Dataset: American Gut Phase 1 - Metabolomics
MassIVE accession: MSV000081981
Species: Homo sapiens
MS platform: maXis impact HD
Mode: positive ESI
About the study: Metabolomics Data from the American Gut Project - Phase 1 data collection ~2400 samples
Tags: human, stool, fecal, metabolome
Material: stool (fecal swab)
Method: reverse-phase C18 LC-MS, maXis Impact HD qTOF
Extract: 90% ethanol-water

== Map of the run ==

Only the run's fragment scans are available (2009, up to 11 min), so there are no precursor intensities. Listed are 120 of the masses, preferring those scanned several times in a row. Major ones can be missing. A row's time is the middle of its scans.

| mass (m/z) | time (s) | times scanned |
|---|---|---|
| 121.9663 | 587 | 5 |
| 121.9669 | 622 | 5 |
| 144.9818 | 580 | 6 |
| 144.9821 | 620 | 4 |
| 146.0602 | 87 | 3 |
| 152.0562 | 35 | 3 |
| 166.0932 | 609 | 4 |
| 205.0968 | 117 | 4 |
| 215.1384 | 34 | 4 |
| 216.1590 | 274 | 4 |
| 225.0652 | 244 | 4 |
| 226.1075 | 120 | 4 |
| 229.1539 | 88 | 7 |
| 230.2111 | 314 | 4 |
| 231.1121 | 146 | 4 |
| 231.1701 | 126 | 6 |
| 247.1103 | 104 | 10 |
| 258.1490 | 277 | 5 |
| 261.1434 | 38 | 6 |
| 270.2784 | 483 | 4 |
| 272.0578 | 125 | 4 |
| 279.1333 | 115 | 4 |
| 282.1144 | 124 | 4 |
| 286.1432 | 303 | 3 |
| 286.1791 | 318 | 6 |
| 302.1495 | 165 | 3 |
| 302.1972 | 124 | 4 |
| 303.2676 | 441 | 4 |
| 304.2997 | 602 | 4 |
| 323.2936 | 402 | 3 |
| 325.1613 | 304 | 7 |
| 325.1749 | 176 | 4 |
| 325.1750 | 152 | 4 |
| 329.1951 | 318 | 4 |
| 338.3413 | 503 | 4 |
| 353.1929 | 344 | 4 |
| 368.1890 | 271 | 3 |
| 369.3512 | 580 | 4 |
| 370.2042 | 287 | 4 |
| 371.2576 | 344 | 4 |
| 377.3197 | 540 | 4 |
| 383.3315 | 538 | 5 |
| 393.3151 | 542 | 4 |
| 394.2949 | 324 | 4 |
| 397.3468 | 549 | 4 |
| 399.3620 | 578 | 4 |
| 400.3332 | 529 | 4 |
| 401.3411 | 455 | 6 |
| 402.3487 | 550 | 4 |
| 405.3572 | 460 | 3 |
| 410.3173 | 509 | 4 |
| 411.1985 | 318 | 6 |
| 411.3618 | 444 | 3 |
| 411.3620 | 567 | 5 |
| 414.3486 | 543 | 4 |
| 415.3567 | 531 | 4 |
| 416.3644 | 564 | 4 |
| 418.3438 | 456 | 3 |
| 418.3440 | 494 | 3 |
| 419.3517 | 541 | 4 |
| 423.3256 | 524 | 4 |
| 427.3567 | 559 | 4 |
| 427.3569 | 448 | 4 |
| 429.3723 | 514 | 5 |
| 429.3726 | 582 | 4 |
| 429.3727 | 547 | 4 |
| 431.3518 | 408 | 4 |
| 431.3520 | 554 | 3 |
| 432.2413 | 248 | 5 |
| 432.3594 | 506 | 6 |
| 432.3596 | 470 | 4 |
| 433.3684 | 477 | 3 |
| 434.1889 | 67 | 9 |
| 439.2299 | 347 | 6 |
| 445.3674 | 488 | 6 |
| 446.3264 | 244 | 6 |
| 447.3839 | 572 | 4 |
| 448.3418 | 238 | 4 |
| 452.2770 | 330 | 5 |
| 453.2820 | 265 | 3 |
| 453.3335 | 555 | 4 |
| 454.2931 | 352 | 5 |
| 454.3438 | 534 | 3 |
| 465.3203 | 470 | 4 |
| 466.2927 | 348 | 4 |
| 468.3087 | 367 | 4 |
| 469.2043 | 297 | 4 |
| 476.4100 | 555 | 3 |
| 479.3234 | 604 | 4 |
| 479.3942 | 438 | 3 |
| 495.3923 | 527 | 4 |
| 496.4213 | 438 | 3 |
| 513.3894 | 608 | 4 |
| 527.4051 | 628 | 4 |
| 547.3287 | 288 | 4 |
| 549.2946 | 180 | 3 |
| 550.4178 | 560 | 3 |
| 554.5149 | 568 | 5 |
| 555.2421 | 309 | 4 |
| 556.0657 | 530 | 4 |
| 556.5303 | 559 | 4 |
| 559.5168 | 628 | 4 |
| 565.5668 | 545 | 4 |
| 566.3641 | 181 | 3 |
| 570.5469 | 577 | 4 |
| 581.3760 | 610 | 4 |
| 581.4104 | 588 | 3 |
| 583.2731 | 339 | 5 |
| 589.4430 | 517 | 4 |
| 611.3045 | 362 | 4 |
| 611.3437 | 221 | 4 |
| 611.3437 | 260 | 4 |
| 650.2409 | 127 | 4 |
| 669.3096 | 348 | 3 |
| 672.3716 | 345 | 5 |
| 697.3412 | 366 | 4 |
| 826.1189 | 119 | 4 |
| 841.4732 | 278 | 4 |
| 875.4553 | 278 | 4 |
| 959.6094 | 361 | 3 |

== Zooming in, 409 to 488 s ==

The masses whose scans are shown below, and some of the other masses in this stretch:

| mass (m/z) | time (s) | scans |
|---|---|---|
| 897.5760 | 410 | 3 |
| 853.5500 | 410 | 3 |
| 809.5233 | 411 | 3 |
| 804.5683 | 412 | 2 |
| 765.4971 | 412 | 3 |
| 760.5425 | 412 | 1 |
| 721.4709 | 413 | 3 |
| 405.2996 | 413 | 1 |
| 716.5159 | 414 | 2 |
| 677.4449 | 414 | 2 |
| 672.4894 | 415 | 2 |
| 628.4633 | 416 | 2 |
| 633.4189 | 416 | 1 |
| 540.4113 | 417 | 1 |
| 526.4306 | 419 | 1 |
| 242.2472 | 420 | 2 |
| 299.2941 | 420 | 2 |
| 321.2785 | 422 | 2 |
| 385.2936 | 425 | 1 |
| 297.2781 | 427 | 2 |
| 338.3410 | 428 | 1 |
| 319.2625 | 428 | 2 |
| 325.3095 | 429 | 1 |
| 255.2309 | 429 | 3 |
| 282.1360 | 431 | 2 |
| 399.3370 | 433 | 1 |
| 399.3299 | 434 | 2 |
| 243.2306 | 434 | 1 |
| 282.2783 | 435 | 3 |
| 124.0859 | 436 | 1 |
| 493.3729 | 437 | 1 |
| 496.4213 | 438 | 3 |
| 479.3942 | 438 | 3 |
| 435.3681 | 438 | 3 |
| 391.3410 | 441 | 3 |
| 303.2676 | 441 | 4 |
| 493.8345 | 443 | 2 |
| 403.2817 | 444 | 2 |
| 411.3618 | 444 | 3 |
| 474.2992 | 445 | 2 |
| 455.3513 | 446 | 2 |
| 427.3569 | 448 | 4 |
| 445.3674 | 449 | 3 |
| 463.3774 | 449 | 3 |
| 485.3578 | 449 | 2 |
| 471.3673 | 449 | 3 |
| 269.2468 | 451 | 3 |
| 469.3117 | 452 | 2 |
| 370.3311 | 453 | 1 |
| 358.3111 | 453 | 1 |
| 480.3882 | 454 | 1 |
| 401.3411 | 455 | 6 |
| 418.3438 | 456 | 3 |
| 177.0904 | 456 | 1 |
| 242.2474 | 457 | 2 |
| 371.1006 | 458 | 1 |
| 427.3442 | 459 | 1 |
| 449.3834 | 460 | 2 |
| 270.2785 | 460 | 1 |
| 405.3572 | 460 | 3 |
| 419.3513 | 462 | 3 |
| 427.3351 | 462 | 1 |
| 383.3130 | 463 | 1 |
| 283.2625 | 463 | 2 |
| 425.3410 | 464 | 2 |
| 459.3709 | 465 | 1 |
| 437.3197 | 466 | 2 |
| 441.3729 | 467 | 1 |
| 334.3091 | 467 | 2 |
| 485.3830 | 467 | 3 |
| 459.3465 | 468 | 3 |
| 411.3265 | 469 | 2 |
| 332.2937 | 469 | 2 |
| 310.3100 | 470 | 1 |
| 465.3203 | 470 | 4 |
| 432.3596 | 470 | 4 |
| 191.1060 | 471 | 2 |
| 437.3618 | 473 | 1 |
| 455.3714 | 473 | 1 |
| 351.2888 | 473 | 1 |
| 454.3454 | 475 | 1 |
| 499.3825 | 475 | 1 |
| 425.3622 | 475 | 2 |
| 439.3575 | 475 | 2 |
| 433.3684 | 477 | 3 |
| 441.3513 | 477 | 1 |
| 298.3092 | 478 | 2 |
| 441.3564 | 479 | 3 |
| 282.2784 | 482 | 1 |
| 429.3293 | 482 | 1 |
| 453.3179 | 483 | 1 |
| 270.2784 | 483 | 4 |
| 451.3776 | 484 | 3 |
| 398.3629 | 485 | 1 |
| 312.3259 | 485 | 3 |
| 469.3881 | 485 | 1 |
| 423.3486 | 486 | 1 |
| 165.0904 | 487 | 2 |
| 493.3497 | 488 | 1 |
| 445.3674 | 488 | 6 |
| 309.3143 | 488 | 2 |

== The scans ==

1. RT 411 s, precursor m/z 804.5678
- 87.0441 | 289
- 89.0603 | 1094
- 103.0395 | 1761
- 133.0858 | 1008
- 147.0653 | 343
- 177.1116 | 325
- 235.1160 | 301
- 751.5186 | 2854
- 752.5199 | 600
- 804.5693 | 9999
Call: Likely CCCCCCCCCCCCCOCCOCCOCCOCCOCCOCCOCCOCCOCCOCCOCCOCCOCC(=O)O or a close isomer (C39H78O15, [M+NH4]+). (p = 0.71).
Fragment ions: m/z 87.0441 C4H7O2+; m/z 89.0603 C4H9O2+; m/z 103.0395 C4H7O3+; m/z 133.0858 C6H13O3+; m/z 147.0653 C6H11O4+; m/z 177.1116 C8H17O4+; m/z 751.5186 C39H75O13+ (loss of 2 H2O + NH3); m/z 804.5693 C39H82NO15+ (precursor)

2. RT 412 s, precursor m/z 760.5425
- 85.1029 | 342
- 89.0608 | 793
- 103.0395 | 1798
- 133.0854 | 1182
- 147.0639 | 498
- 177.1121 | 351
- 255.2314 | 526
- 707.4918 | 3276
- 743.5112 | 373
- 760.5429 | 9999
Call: Ion C37H78NO14+, likely [M+NH4]+ of C37H74O14; structure open. (p = 0.95).
Fragment ions: m/z 103.0395 C4H7O3+; m/z 133.0854 C6H13O3+; m/z 177.1121 C8H17O4+; m/z 255.2314 C16H31O2+; m/z 707.4918 C37H71O12+ (loss of 2 H2O + NH3); m/z 760.5429 C37H78NO14+ (precursor)
Possible structures for C37H74O14 [M+NH4]+ (probability): 0.49 CCCCCCCCCCCCCOCCOCCOCCOCCOCCOCCOCCOCCOCCOCCOCCOCC(=O)O; 0.51 not listed

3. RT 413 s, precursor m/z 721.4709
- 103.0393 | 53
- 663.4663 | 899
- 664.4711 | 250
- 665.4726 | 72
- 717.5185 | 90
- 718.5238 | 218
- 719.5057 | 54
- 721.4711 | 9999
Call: Likely CCCCCCCCCCCCCOCCOCCOCCOCCOCCOCCOCCOCCOCCOCCOCC(=O)O or a close isomer (C35H70O13, [M+Na]+). (p = 0.72). Likely class: Carboxylic acids and derivatives.
Fragment ions: m/z 103.0393 C4H7O3+; m/z 721.4711 C35H70NaO13+ (precursor)

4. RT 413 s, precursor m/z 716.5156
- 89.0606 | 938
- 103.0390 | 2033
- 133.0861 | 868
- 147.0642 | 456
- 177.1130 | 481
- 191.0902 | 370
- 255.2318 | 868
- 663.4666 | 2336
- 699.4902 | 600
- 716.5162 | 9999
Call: Elutes with scan 3, and the two masses fit one molecule, C35H70O13, as [M+Na]+ there and [M+NH4]+ here. That would make the ion C35H74NO13+.
Fragment ions: m/z 89.0606 C4H9O2+; m/z 103.0390 C4H7O3+; m/z 133.0861 C6H13O3+; m/z 147.0642 C6H11O4+; m/z 177.1130 C8H17O4+; m/z 255.2318 C16H31O2+; m/z 663.4666 C35H67O11+ (loss of 2 H2O + NH3); m/z 699.4902 C35H71O13+ (loss of NH3); m/z 716.5162 C35H74NO13+ (precursor)
Possible structures for C35H70O13 [M+NH4]+ (probability): 0.49 CCCCCCCCCCCCCOCCOCCOCCOCCOCCOCCOCCOCCOCCOCCOCC(=O)O; 0.51 not listed

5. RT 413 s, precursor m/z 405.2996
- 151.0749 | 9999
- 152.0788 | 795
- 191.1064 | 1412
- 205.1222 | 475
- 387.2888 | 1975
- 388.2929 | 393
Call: The ion is C25H41O4+. (p = 1.00). Likely class: Prenol lipids.
Fragment ions: m/z 151.0749 C9H11O2+; m/z 191.1064 C12H15O2+; m/z 205.1222 C13H17O2+; m/z 387.2888 C25H39O3+ (loss of H2O)

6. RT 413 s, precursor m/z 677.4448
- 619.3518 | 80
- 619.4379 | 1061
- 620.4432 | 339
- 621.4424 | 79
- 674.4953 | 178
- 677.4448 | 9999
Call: Tentatively CCCCCCCCCCCCCOCCOCCOCCOCCOCCOCCOCCOCCOCCOCC(=O)O or a related isomer (C33H66O12, [M+Na]+). Another ion of the same compound would help confirm this. (p = 0.56).
Fragment ions: m/z 619.4379 C31H64NaO10+ (loss of C2H2O2); m/z 677.4448 C33H66NaO12+ (precursor)

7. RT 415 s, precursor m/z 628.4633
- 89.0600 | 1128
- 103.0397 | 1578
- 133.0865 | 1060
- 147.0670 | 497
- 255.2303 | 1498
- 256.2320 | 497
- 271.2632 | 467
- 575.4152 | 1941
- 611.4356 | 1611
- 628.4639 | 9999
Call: The ion is C31H66NO11+. (p = 1.00).
Fragment ions: m/z 89.0600 C4H9O2+; m/z 103.0397 C4H7O3+; m/z 133.0865 C6H13O3+; m/z 271.2632 C17H35O2+; m/z 575.4152 C31H59O9+ (loss of 2 H2O + NH3); m/z 611.4356 C31H63O11+ (loss of NH3); m/z 628.4639 C31H66NO11+ (precursor)

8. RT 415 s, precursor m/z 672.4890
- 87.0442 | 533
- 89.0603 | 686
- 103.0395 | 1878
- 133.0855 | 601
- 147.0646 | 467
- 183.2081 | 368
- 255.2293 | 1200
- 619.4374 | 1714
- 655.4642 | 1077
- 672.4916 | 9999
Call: Appears at about the same time as scan 6, and the two masses fit one molecule, C33H66O12, as [M+Na]+ there and [M+NH4]+ here. That would make the ion C33H70NO12+.
Fragment ions: m/z 87.0442 C4H7O2+; m/z 89.0603 C4H9O2+; m/z 103.0395 C4H7O3+; m/z 133.0855 C6H13O3+; m/z 147.0646 C6H11O4+; m/z 655.4642 C33H67O12+ (loss of NH3); m/z 672.4916 C33H70NO12+ (precursor)

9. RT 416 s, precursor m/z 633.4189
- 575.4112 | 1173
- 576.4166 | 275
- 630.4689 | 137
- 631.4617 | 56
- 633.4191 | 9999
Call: Likely CCCCCCCCCCCCCOCCOCCOCCOCCOCCOCCOCCOCCOCC(=O)O or a close isomer (C31H62O11, [M+Na]+). (p = 0.79).
Fragment ions: m/z 575.4112 C29H60NaO9+ (loss of C2H2O2); m/z 633.4191 C31H62NaO11+ (precursor)

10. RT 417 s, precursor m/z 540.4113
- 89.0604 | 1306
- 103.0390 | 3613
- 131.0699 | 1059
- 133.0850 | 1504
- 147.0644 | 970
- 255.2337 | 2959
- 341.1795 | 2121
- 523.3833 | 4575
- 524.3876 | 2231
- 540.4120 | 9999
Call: Ion C27H58NO9+, likely [M+NH4]+ of C27H54O9; structure open. (p = 0.96).
Fragment ions: m/z 89.0604 C4H9O2+; m/z 103.0390 C4H7O3+; m/z 131.0699 C6H11O3+; m/z 133.0850 C6H13O3+; m/z 147.0644 C6H11O4+; m/z 341.1795 C14H29O9+; m/z 523.3833 C27H55O9+ (loss of NH3); m/z 540.4120 C27H58NO9+ (precursor)
Possible structures for C27H54O9 [M+NH4]+ (probability): 0.44 CCCCCCCCCCCCCOCCOCCOCCOCCOCCOCCOCC(=O)O; 0.56 not listed

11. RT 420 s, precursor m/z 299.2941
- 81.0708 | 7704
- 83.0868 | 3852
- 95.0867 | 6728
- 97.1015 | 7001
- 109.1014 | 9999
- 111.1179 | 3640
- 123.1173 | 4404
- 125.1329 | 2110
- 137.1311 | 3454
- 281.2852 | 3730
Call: Tentative composition C19H39O2+. Another ion of the same compound would help confirm this.

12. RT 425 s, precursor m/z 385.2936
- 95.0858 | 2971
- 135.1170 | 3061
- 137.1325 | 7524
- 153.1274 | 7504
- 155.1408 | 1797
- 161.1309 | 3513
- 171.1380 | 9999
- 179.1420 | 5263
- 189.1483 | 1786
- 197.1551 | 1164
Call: Tentative composition C22H41O5+. (p = 0.53).
Fragment ions: m/z 95.0858 C7H11+; m/z 135.1170 C10H15+; m/z 137.1325 C10H17+; m/z 153.1274 C10H17O+; m/z 171.1380 C10H19O2+; m/z 189.1483 C10H21O3+

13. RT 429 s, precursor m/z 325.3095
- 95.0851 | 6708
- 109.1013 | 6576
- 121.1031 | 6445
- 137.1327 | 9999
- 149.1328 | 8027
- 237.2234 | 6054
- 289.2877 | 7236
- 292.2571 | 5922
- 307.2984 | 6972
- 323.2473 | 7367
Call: The ion is C21H41O2+. Much of the strong signal is not assigned to this ion.

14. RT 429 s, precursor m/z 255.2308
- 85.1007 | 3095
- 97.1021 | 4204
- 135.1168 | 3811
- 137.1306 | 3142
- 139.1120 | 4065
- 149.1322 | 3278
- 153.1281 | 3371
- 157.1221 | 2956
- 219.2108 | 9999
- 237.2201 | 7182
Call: The ion is C16H31O2+. (p = 1.00).
Fragment ions: m/z 85.1007 C6H13+; m/z 97.1021 C7H13+; m/z 135.1168 C10H15+; m/z 139.1120 C9H15O+; m/z 153.1281 C10H17O+; m/z 157.1221 C9H17O2+ (loss of C7H14); m/z 219.2108 C16H27+ (loss of 2 H2O)

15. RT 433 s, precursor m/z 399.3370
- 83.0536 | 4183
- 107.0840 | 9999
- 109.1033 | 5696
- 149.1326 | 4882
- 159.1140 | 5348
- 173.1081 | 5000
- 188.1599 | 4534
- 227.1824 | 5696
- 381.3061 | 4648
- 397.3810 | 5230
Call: By mass alone: 173.1081 C11H13N2+, 149.1326 C11H17+.

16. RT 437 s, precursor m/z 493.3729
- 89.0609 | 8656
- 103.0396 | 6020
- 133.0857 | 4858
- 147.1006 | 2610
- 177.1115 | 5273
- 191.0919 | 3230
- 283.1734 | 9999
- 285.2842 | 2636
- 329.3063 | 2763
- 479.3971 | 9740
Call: By mass alone: 133.0857 C6H13O3+, 103.0396 C4H7O3+. Often a marker: 133.0857 (polyethylene glycol unit); isomers are possible.

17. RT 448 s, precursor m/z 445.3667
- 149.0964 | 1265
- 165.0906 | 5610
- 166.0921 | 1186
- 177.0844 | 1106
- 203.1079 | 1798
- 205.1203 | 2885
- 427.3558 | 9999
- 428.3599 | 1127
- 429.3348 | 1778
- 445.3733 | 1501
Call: The ion is C29H49O3+. (p = 0.92).
Fragment ions: m/z 149.0964 C10H13O+; m/z 165.0906 C10H13O2+; m/z 427.3558 C29H47O2+ (loss of H2O); m/z 429.3348 C28H45O3+ (loss of CH4)

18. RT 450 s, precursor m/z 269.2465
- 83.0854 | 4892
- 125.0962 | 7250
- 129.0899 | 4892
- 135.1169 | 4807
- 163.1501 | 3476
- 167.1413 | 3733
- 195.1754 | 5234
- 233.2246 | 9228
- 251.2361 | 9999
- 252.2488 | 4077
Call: The ion is C17H33O2+.

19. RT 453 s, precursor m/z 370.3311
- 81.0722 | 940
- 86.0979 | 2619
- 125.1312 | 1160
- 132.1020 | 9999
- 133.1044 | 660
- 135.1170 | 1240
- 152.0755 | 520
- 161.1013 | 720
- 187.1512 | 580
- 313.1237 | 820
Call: The ion is C22H44NO3+. (p = 0.99).
Fragment ions: m/z 132.1020 C6H14NO2+; m/z 135.1170 C10H15+

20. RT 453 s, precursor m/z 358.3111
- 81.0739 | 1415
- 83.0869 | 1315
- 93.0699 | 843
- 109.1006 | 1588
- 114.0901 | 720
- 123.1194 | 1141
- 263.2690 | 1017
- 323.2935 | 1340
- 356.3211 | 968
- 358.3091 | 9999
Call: By mass alone: 109.1006 C8H13+, 93.0699 C7H9+.

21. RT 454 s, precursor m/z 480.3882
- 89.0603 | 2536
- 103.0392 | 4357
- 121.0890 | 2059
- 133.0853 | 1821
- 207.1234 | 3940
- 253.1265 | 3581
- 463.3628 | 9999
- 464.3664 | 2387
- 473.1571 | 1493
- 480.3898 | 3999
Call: Precursor loses NH3 to 463.3628. Formula candidates: C25H54NO7+ 0.60. If right, neutral C25H50O7, [M+NH4]+. Under C25H54NO7+: fragments: 463.3628 C25H51O7+, 207.1234 C9H19O5+, 103.0392 C4H7O3+.

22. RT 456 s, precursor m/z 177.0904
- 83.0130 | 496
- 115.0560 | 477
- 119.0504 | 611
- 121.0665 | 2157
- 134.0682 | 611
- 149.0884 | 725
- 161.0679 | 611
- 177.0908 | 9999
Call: Ion C11H13O2+, likely [M+H]+ of C11H12O2; structure open.

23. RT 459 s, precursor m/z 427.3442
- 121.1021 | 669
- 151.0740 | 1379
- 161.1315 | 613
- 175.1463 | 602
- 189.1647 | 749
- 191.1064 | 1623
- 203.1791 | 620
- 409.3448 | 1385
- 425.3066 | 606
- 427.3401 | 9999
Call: No confident match or formula.

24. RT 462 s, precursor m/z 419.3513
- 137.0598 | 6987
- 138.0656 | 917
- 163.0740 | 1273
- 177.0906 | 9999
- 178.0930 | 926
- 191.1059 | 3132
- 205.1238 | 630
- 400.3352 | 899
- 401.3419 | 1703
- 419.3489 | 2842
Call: Ion C27H47O3+, likely [M+H]+ of C27H46O3; structure open. (p = 0.95).
Fragment ions: m/z 137.0598 C8H9O2+; m/z 177.0906 C11H13O2+; m/z 191.1059 C12H15O2+; m/z 401.3419 C27H45O2+ (loss of H2O); m/z 419.3489 C27H47O3+ (precursor)
Possible structures for C27H46O3 [M+H]+ (probability): 0.49 Cc1cc(O)cc2c1OC(C)(CCCC(C)CCCC(C)CCCC(C)CO)CC2; 0.51 not listed

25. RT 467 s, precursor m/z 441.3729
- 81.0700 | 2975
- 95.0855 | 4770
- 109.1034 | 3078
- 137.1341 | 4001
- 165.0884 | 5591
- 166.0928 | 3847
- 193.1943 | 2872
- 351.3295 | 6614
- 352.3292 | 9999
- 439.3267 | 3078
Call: The ion is C30H49O2+. This scan alone may not settle the call.

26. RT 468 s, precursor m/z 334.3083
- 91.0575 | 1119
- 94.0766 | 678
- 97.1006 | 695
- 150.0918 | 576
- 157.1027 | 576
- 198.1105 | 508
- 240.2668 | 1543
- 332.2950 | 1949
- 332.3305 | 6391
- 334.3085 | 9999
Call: By mass alone: 97.1006 C7H13+.

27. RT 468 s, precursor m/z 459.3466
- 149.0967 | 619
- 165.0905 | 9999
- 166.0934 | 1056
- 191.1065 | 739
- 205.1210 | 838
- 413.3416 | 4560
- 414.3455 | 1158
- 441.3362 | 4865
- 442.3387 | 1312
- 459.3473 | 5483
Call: Ion C29H47O4+, likely [M+H]+ of C29H46O4; structure open. (p = 0.71).
Fragment ions: m/z 149.0967 C10H13O+; m/z 165.0905 C10H13O2+; m/z 191.1065 C12H15O2+; m/z 413.3416 C28H45O2+ (loss of CH2O2); m/z 441.3362 C29H45O3+ (loss of H2O); m/z 459.3473 C29H47O4+ (precursor)
Possible structures for C29H46O4 [M+H]+ (probability): 0.14 CC(=CCCC(C)CCCC(C)CCCC1(C)CCc2c(C)c(O)c(C)c(C)c2O1)C(=O)O (in silico); 0.10 Cc1c(C)c2c(c(C=O)c1O)CCC(C)(C(=O)CCC(C)CCCC(C)CCCC(C)C)O2; 0.76 not listed

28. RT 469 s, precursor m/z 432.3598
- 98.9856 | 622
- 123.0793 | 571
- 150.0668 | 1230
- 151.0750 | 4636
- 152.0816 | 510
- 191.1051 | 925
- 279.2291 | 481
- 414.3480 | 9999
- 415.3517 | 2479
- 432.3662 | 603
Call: By mass alone: 152.0816 C7H10N3O+. Formula candidates: C24H51NO3P+ 0.16.

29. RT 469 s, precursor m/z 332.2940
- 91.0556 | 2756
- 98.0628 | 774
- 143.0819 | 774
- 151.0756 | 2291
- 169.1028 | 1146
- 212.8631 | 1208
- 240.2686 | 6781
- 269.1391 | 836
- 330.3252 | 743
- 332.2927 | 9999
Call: Tentative composition C22H38NO+. This scan alone may not settle the call.

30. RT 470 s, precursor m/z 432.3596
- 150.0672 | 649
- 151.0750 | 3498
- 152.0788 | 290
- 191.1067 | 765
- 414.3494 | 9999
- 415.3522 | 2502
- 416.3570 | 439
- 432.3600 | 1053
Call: Tentative composition C26H46N3O2+. This scan alone may not settle the call. (p = 0.62).
Fragment ions: m/z 151.0750 C9H11O2+; m/z 191.1067 C12H15O2+; m/z 414.3494 C26H44N3O+ (loss of H2O); m/z 432.3600 C26H46N3O2+ (precursor)

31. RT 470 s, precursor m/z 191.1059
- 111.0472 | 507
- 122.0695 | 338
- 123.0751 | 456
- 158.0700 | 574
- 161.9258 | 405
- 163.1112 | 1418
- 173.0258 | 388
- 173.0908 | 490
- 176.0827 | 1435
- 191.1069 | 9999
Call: The ion is C12H15O2+. May be an in-source fragment.

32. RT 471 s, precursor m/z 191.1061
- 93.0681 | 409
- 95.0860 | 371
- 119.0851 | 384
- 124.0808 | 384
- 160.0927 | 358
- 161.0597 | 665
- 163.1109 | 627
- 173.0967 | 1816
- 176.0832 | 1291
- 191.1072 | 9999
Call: The ion is C12H15O2+. May be an in-source fragment. (p = 0.99).
Fragment ions: m/z 95.0860 C7H11+ (loss of C5H4O2); m/z 119.0851 C9H11+ (loss of C3H4O2); m/z 161.0597 C10H9O2+ (loss of C2H6); m/z 163.1109 C11H15O+ (loss of CO); m/z 173.0967 C12H13O+ (loss of H2O); m/z 176.0832 C11H12O2+•; m/z 191.1072 C12H15O2+ (precursor)

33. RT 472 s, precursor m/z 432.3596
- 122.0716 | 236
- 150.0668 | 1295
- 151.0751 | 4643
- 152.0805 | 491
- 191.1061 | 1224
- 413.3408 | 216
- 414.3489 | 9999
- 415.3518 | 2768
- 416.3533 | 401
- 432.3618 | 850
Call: Formula candidates: C24H51NO3P+ 0.19.

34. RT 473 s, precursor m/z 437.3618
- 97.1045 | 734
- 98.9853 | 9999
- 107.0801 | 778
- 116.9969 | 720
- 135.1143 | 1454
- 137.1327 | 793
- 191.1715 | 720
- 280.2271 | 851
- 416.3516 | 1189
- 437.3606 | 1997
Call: Tentative composition C27H49O4+. Much of the strong signal is not assigned to this ion.

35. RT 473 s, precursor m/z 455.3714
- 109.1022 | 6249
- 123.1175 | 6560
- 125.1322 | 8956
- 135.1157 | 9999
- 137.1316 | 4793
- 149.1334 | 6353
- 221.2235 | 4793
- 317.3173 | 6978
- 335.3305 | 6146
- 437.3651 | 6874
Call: Tentative composition C27H51O5+. Another ion of the same compound would help confirm this.

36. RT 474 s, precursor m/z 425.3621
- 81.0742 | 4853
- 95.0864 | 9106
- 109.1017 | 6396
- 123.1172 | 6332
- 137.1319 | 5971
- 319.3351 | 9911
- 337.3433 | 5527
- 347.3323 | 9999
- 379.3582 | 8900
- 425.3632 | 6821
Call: Ion C26H49O4+, likely [M+H]+ of C26H48O4; structure open. (p = 0.75).
Fragment ions: m/z 95.0864 C7H11+; m/z 109.1017 C8H13+; m/z 123.1172 C9H15+; m/z 137.1319 C10H17+; m/z 319.3351 C23H43+; m/z 347.3323 C24H43O+ (loss of C2H6O3); m/z 379.3582 C25H47O2+ (loss of CH2O2); m/z 425.3632 C26H49O4+ (precursor)

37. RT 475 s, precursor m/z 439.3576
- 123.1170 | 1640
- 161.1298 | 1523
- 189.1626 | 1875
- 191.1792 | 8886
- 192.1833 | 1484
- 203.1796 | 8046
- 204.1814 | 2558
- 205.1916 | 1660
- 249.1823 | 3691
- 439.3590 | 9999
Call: Tentative composition C30H47O2+. This scan alone may not settle the call. (p = 0.80).
Fragment ions: m/z 123.1170 C9H15+; m/z 191.1792 C14H23+; m/z 203.1796 C15H23+; m/z 439.3590 C30H47O2+ (precursor)

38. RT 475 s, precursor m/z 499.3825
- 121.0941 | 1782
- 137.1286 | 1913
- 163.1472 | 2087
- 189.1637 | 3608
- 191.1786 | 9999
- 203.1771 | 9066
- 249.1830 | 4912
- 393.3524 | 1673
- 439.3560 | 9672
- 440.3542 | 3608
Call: No annotation.

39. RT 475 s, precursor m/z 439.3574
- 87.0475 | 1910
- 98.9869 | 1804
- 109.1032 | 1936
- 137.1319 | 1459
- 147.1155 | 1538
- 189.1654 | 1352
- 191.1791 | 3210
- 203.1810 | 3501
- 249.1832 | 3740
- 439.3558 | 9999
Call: Tentative composition C30H47O2+.

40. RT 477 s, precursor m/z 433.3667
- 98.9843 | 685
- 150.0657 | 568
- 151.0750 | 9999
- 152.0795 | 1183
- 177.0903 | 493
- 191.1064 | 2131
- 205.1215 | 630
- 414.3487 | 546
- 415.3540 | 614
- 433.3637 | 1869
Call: Ion C28H49O3+, likely [M+H]+ of C28H48O3; structure open. (p = 0.96). Likely class: Prenol lipids.
Fragment ions: m/z 151.0750 C9H11O2+; m/z 177.0903 C11H13O2+; m/z 191.1064 C12H15O2+; m/z 205.1215 C13H17O2+; m/z 433.3637 C28H49O3+ (precursor)

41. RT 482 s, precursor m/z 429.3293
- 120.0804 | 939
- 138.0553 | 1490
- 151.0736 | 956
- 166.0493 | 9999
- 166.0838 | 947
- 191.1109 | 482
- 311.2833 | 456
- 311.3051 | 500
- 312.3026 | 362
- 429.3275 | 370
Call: By mass alone: 138.0553 C7H8NO2+, 120.0804 C8H10N+.

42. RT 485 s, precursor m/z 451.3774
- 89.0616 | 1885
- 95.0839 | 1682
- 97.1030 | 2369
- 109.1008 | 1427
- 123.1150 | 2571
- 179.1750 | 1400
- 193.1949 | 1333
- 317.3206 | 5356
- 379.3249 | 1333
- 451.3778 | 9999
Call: The ion is C28H51O4+.

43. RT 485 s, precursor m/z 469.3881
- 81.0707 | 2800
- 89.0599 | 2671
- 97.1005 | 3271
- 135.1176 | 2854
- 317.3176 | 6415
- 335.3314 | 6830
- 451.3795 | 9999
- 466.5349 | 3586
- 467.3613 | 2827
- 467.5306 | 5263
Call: Tentative composition C28H53O5+.

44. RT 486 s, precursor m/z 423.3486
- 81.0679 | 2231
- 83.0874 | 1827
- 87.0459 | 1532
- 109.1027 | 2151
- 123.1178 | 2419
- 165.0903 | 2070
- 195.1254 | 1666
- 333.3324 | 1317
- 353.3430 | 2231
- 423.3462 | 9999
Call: Unassigned.

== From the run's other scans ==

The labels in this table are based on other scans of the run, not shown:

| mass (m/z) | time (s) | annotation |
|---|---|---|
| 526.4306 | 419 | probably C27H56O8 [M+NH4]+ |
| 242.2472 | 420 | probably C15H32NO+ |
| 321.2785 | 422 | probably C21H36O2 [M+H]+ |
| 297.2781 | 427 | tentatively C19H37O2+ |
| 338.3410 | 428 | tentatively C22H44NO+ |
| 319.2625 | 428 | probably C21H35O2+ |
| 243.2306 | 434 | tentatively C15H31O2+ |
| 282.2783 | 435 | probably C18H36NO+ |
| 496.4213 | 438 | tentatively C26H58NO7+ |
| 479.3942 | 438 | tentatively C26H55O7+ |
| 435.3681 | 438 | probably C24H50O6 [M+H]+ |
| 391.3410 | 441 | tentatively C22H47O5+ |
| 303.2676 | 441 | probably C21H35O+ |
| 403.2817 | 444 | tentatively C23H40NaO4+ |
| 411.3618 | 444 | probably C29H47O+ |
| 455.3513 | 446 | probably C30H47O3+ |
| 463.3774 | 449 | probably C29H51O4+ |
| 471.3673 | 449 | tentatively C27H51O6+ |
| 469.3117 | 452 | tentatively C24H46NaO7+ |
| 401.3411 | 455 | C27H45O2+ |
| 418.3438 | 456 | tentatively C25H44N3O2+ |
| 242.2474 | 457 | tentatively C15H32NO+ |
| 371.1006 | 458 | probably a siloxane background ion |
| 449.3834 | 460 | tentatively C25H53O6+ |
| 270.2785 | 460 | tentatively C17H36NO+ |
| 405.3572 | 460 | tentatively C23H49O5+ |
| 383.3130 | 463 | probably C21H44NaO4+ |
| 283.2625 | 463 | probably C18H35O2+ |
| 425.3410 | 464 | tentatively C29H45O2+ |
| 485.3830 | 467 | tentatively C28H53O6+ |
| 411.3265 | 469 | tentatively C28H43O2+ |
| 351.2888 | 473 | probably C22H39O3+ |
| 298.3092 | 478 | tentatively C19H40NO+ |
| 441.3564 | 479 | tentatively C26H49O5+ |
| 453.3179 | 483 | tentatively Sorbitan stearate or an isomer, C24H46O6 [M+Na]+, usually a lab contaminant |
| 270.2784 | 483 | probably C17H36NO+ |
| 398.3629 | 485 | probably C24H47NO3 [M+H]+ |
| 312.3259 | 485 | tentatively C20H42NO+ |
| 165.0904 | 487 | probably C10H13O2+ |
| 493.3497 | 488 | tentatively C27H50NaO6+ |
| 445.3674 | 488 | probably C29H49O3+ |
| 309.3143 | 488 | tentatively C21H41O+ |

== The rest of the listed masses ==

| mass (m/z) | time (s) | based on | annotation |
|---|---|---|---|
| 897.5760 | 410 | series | probably a PEG-type polymer or detergent, in a series 44.026 Da apart in neutral mass |
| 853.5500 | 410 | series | probably a PEG-type polymer or detergent, in a series 44.026 Da apart in neutral mass |
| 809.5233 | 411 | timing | probably [M+Na]+ of the molecule that gives 804.5683 (C39H78O15), usually a lab contaminant |
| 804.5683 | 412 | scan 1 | likely CCCCCCCCCCCCCOCCOCCOCCOCCOCCOCCOCCOCCOCCOCCOCCOCCOCC(=O)O or an isomer, C39H78O15 [M+NH4]+, usually a lab contaminant |
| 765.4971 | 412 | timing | probably [M+Na]+ of the molecule that gives 760.5425 (C37H74O14), in a PEG-type series, so probably a contaminant |
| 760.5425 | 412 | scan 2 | probably C37H74O14 [M+NH4]+, in a PEG-type series, so probably a contaminant |
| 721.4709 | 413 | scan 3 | likely CCCCCCCCCCCCCOCCOCCOCCOCCOCCOCCOCCOCCOCCOCCOCC(=O)O or an isomer, C35H70O13 [M+Na]+, usually a lab contaminant |
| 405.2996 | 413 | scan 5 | C25H41O4+ |
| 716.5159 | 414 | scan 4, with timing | probably [M+NH4]+ of the molecule that gives 721.4709 (C35H70O13), usually a lab contaminant |
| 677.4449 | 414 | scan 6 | tentatively CCCCCCCCCCCCCOCCOCCOCCOCCOCCOCCOCCOCCOCCOCC(=O)O or an isomer, C33H66O12 [M+Na]+, usually a lab contaminant |
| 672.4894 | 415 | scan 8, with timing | probably [M+NH4]+ of the molecule that gives 677.4449 (C33H66O12), usually a lab contaminant |
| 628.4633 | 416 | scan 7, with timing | probably [M+NH4]+ of the molecule that gives 633.4189 (C31H62O11), usually a lab contaminant |
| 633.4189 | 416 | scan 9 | likely CCCCCCCCCCCCCOCCOCCOCCOCCOCCOCCOCCOCCOCC(=O)O or an isomer, C31H62O11 [M+Na]+, usually a lab contaminant |
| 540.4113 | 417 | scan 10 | probably C27H54O9 [M+NH4]+, in a PEG-type series, so probably a contaminant |
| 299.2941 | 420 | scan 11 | tentatively C19H39O2+ |
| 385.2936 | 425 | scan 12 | tentatively C22H41O5+ |
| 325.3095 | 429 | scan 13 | probably C21H41O2+ (the spectrum may be mixed) |
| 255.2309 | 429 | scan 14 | C16H31O2+ |
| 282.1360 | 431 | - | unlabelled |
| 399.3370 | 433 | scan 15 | unlabelled |
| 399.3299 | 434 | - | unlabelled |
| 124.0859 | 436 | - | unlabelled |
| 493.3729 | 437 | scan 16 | unlabelled |
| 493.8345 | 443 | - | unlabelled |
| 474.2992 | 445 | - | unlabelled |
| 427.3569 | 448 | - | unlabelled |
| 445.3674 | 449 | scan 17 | C29H49O3+ |
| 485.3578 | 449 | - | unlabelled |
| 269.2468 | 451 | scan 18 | probably C17H33O2+ |
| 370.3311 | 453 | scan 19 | C22H44NO3+ |
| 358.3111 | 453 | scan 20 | unlabelled |
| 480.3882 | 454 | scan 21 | unlabelled |
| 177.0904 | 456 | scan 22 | probably C11H12O2 [M+H]+ |
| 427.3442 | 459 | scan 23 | unlabelled |
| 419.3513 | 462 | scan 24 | probably C27H46O3 [M+H]+ |
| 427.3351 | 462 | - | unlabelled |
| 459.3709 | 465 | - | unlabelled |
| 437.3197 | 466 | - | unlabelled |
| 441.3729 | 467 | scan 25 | probably C30H49O2+ |
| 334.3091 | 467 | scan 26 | unlabelled |
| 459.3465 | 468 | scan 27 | probably C29H46O4 [M+H]+ |
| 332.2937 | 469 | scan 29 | tentatively C22H38NO+ |
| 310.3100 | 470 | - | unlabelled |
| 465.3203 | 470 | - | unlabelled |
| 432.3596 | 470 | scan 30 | tentatively C26H46N3O2+ |
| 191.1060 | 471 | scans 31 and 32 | probably C12H15O2+ |
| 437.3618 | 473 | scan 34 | tentatively C27H49O4+ (the spectrum may be mixed) |
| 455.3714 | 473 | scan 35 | tentatively C27H51O5+ |
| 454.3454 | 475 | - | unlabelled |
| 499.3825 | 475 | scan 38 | unlabelled |
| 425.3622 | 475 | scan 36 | probably C26H48O4 [M+H]+ |
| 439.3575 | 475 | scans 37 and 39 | tentatively C30H47O2+ |
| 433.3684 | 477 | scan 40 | probably C28H48O3 [M+H]+ |
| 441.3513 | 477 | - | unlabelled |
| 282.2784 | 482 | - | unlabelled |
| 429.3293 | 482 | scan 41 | unlabelled |
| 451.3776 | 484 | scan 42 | probably C28H51O4+ |
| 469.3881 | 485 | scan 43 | tentatively C28H53O5+ |
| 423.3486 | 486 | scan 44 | unlabelled |

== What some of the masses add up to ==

- At 412 s, 2 masses probably come from one molecule, likely CCCCCCCCCCCCCOCCOCCOCCOCCOCCOCCOCCOCCOCCOCCOCCOCCOCC(=O)O or an isomer (C39H78O15), usually a lab contaminant: 804.5683 [M+NH4]+ and 809.5233 [M+Na]+.
- At 412 s, 2 masses probably come from one molecule, C37H74O14, in a PEG-type series, so probably a contaminant: 760.5425 [M+NH4]+ and 765.4971 [M+Na]+.
- At 413 s, 2 masses probably come from one molecule, likely CCCCCCCCCCCCCOCCOCCOCCOCCOCCOCCOCCOCCOCCOCCOCC(=O)O or an isomer (C35H70O13), usually a lab contaminant: 721.4709 [M+Na]+ and 716.5159 [M+NH4]+.
- At 414 s, 2 masses probably come from one molecule, tentatively CCCCCCCCCCCCCOCCOCCOCCOCCOCCOCCOCCOCCOCCOCC(=O)O or an isomer (C33H66O12), usually a lab contaminant: 677.4449 [M+Na]+ and 672.4894 [M+NH4]+.
- At 416 s, 2 masses probably come from one molecule, likely CCCCCCCCCCCCCOCCOCCOCCOCCOCCOCCOCCOCCOCC(=O)O or an isomer (C31H62O11), usually a lab contaminant: 633.4189 [M+Na]+ and 628.4633 [M+NH4]+.